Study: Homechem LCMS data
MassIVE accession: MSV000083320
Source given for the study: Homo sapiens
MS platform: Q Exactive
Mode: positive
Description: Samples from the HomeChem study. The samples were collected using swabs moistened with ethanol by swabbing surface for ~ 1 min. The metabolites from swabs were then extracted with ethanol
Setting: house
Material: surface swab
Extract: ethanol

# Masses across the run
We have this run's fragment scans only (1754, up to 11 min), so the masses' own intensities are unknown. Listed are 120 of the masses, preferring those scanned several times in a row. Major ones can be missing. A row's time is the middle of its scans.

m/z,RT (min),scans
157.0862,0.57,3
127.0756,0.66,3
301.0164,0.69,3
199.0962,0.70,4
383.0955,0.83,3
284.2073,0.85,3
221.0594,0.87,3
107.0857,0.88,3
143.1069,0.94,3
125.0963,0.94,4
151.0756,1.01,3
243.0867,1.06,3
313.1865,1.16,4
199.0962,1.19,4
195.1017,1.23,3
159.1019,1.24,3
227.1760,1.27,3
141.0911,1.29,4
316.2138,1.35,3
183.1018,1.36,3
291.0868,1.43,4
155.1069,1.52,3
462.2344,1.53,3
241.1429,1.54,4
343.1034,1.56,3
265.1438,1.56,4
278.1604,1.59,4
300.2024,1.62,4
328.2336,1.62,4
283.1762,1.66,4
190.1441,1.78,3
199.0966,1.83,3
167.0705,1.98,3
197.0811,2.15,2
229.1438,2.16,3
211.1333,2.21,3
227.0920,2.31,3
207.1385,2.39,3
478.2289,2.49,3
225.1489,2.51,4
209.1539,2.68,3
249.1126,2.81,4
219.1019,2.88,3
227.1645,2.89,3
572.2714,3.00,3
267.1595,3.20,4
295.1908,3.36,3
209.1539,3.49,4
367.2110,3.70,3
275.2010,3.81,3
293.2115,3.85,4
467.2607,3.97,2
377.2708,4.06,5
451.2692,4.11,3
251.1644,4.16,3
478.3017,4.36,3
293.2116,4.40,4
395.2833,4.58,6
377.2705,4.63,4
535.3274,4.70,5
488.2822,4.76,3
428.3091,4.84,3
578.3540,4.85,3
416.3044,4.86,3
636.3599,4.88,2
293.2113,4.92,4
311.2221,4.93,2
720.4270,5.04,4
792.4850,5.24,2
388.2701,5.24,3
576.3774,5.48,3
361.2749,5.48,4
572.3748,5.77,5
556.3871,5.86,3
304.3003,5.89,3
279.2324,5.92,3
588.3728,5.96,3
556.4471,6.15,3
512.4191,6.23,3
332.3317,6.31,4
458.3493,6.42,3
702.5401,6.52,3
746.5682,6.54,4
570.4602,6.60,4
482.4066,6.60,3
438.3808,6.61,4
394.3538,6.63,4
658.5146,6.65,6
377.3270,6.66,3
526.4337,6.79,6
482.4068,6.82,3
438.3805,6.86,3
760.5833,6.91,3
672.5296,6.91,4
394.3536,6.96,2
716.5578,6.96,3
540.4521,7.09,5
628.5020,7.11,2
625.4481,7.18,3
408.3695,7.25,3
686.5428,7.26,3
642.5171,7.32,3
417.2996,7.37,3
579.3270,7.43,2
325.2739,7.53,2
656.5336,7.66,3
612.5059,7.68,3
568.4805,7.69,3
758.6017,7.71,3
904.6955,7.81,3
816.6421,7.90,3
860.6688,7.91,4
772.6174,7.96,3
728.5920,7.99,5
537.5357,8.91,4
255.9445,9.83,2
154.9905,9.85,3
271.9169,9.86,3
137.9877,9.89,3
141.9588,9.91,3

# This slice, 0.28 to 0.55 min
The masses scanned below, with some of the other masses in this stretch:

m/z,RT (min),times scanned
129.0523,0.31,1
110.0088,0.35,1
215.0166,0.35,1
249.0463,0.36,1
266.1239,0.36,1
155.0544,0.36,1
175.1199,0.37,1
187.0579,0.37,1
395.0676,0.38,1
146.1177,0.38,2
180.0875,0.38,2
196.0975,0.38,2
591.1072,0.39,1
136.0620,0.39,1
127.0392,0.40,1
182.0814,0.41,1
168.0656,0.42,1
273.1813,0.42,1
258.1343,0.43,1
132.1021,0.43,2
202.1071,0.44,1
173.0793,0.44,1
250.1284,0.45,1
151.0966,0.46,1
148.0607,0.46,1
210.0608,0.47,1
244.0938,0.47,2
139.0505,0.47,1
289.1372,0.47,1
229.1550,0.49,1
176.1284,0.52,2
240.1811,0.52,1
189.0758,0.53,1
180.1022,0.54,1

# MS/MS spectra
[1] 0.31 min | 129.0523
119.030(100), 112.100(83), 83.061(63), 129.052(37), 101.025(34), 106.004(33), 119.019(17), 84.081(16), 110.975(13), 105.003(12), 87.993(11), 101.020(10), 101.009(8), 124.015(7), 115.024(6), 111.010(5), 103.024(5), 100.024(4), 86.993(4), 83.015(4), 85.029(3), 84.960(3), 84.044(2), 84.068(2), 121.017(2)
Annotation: Low-mass fragments fit 83.061 C4H7N2+.

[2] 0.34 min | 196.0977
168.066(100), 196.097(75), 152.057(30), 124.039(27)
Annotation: C10H14NO3+; most likely C10H14NO3 as [M]+. No structure assigned.
Possible structures for C10H14NO3 [M]+ (probability):
- 0.17 CCOC(=O)c1ccc[n+](CCO)c1 (in silico)
- 0.04 CCOC(=O)c1cc[n+](CCO)cc1 (in silico)
- 0.79 something else
Peaks:
- 124.039 = C6H6NO2+ (loss of C4H8O)
- 168.066 = C8H10NO3+ (loss of C2H4)
- 196.097 = C10H14NO3+ (precursor)

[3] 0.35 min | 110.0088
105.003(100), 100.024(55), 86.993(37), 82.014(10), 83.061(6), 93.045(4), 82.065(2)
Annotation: Probably not a sample metabolite as such: magnesium adduct ion, MgC3H4NO2+.

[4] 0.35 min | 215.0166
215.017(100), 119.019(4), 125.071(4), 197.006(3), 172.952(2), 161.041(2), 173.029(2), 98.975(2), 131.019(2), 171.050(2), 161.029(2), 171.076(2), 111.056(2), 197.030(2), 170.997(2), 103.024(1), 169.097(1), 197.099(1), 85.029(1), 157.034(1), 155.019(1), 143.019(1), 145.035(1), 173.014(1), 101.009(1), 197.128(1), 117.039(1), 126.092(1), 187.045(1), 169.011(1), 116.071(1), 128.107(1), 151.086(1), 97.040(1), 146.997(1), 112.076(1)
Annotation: Best ion formula, uncertain: C6H8NaO7+. This scan alone may not settle the call.

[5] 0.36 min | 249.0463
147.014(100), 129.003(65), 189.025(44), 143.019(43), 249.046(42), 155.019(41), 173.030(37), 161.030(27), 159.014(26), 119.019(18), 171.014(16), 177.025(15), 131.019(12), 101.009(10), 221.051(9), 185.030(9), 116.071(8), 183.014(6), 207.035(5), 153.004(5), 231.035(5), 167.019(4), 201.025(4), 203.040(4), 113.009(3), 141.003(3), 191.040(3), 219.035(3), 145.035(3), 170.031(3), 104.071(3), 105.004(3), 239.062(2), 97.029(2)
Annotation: Neutral losses: C2H4O2 to 189.025.

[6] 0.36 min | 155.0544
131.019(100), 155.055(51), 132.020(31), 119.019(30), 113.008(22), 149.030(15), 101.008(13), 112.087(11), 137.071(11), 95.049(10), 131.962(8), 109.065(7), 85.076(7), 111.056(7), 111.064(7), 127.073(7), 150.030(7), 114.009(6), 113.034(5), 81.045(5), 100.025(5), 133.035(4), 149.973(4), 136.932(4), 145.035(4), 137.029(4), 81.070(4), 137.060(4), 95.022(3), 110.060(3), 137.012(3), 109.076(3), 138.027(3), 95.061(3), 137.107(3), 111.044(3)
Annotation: Best ion formula, uncertain: C3H8N4NaO2+.

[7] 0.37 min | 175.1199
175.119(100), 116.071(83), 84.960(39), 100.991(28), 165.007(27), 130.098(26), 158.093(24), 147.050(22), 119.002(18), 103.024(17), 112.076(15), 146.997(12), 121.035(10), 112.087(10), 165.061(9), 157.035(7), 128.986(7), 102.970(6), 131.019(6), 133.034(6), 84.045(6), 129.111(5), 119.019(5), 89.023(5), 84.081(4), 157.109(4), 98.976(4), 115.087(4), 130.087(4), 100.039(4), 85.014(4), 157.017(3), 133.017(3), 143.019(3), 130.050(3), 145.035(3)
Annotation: [M+H]+ of C6H14N4O2; a weak lead is Arginine, NC(N)=NCCCC(N)C(=O)O or something close to it.

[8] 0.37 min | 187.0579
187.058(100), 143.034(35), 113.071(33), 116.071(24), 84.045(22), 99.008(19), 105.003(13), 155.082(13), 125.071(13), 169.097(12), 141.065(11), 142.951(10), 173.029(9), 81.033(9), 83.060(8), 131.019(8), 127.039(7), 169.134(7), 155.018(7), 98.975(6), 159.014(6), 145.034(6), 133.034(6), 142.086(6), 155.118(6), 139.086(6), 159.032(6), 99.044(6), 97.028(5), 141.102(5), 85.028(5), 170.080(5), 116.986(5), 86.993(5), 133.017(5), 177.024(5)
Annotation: Best ion formula, uncertain: C6H12NaO5+. Another ion of the same compound would help confirm this.

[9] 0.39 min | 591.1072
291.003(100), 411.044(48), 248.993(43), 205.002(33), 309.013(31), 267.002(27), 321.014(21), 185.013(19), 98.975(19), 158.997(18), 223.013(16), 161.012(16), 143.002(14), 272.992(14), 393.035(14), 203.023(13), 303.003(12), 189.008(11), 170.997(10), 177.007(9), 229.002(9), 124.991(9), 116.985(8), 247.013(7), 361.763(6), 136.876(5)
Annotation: Neutral losses: C6H12O6 to 411.044, C12H20O10 to 267.002.

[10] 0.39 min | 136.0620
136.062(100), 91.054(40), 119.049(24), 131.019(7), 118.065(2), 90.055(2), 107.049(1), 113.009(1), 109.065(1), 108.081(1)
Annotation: Ion formula C5H6N5+; adduct and structure open.

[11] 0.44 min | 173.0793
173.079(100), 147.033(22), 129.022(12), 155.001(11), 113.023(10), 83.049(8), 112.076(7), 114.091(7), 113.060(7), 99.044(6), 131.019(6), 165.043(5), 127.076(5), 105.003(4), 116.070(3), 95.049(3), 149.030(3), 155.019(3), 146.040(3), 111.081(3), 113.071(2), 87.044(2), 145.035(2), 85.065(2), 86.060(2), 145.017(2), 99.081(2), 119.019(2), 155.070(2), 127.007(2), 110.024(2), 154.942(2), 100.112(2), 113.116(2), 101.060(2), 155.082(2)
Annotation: Low-mass fragments fit 155.070 C8H11O3+, 127.076 C7H11O2+, 116.070 C5H10NO2+, 113.071 C5H9N2O+, 113.060 C6H9O2+, 113.023 C5H5O3+, 111.081 C7H11O+, 101.060 C5H9O2+, 99.081 C6H11O+, 99.044 C5H7O2+, 95.049 C6H7O+, 87.044 C4H7O2+, 85.065 C5H9O+, 83.049 C5H7O+.

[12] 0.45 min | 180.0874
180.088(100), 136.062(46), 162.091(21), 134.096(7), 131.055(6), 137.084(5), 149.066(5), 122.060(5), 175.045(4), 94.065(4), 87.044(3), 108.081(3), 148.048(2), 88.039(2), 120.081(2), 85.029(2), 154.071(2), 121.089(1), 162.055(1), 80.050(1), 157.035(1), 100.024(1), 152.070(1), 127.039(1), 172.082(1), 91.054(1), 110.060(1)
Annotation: Best ion formula, uncertain: C7H10N5O+.
Possible structures for C7H9N5O [M+H]+ (probability):
- 0.29 2-(6-aminopurin-9-yl)ethanol, Nc1ncnc2c1ncn2CCO
- 0.11 2-(6-imino-7H-purin-1-yl)ethanol, N=c1c2[nH]cnc2ncn1CCO
- 0.60 something else
Peaks:
- 136.062 = C5H6N5+ (loss of C2H4O)
- 180.088 = C7H10N5O+ (precursor)

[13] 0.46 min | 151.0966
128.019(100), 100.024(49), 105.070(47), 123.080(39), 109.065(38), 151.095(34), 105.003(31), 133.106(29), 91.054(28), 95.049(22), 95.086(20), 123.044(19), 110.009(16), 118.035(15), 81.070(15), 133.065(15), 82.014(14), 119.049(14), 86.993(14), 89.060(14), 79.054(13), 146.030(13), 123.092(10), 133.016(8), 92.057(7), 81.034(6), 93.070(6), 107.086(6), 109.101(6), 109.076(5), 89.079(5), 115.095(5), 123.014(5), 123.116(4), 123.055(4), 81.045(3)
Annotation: Best ion formula, uncertain: C6H15O4+. Much of the strong signal is not assigned to this ion.

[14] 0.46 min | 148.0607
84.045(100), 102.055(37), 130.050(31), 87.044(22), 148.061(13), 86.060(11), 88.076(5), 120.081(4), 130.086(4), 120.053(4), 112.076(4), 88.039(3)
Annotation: [M+H]+ of C5H9NO4, probably glutamic acid, NC(CCC(=O)O)C(=O)O.
Possible structures for C5H9NO4 [M+H]+ (probability):
- 0.90 glutamic acid, NC(CCC(=O)O)C(=O)O
- 0.10 something else
Peaks:
- 84.045 = C4H6NO+ (loss of CH2O2 + H2O)
- 86.060 = C4H8NO+ (loss of CH2O3)
- 87.044 = C4H7O2+ (loss of CH3NO2)
- 102.055 = C4H8NO2+ (loss of CH2O2)
- 130.050 = C5H8NO3+ (loss of H2O)
- 148.061 = C5H10NO4+ (precursor)

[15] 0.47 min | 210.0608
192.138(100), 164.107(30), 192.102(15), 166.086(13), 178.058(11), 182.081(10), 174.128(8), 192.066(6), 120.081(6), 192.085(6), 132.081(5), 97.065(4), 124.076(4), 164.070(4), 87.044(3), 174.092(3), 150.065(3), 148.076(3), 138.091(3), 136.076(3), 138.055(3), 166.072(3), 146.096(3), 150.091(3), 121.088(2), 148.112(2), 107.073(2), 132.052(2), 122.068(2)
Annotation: Best ion formula, uncertain: C6H12NO7+. Another ion of the same compound would help confirm this. Much of the strong signal is not assigned to this ion.

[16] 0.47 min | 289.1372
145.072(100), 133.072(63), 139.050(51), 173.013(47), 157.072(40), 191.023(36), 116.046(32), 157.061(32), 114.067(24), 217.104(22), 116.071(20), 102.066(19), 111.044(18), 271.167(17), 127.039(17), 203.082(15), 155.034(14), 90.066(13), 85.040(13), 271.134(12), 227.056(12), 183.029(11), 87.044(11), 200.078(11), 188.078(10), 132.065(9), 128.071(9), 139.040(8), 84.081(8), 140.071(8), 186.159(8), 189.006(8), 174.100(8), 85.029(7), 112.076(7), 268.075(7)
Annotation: The ion at 145.072 would be the monomer if this is a proton-bound dimer. Low-mass fragments fit 132.065 C5H10NO3+, 116.071 C5H10NO2+, 114.067 C4H8N3O+, 112.076 C6H10NO+, 102.066 C3H8N3O+, 87.044 C4H7O2+, 85.040 C3H5N2O+, 85.029 C4H5O2+, 84.081 C5H10N+.

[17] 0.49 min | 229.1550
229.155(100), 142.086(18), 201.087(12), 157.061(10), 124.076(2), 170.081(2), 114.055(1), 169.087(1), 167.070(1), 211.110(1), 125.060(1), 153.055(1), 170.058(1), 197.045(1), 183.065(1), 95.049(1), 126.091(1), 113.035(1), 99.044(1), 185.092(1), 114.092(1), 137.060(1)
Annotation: Best ion formula, uncertain: C11H21N2O3+.
Peaks:
- 114.055 = C5H8NO2+ (loss of C6H13NO)
- 124.076 = C7H10NO+ (loss of C4H11NO2)
- 125.060 = C7H9O2+ (loss of C4H12N2O)
- 142.086 = C7H12NO2+ (loss of C4H9NO)
- 157.061 = C6H9N2O3+ (loss of C5H12)
- 170.081 = C8H12NO3+ (loss of C3H9N)
- 229.155 = C11H21N2O3+ (precursor)

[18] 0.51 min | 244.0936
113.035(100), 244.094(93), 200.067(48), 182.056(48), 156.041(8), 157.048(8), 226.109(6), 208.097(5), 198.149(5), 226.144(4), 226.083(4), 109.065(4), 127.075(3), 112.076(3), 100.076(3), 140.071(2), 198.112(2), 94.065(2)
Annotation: Best ion formula, uncertain: C9H14N3O5+. This scan alone may not settle the call.
Peaks:
- 113.035 = C4H5N2O2+ (loss of C5H9NO3)
- 156.041 = C5H6N3O3+ (loss of C4H8O2)
- 182.056 = C7H8N3O3+ (loss of C2H6O2)
- 200.067 = C7H10N3O4+ (loss of C2H4O)
- 244.094 = C9H14N3O5+ (precursor)

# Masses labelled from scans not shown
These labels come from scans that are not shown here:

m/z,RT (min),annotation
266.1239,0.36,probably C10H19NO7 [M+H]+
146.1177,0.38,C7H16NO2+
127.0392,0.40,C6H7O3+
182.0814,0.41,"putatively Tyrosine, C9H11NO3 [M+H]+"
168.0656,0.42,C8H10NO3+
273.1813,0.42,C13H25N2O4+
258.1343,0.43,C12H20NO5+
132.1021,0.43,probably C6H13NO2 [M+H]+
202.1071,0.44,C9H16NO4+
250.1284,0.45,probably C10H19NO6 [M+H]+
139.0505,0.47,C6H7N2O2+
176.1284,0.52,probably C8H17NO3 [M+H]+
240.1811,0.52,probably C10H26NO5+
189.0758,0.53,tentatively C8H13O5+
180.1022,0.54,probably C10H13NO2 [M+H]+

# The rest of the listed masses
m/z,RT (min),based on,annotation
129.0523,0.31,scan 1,unknown
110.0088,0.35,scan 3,probably a magnesium adduct ion
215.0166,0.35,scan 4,tentatively C6H8NaO7+
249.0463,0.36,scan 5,unknown
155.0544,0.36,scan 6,tentatively C3H8N4NaO2+
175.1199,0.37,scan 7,"tentatively Arginine or an isomer, C6H14N4O2 [M+H]+"
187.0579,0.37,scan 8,tentatively C6H12NaO5+
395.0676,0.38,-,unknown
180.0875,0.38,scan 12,tentatively C7H10N5O+
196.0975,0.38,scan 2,probably C10H14NO3 [M]+
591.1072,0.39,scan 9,unknown
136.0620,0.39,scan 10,probably C5H6N5+
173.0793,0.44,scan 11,unknown
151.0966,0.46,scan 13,tentatively C6H15O4+ (the spectrum may be mixed)
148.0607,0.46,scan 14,"likely glutamic acid, C5H9NO4 [M+H]+"
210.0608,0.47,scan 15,tentatively C6H12NO7+ (the spectrum may be mixed)
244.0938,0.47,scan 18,tentatively C9H14N3O5+
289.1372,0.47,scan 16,unknown
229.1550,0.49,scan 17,tentatively C11H21N2O3+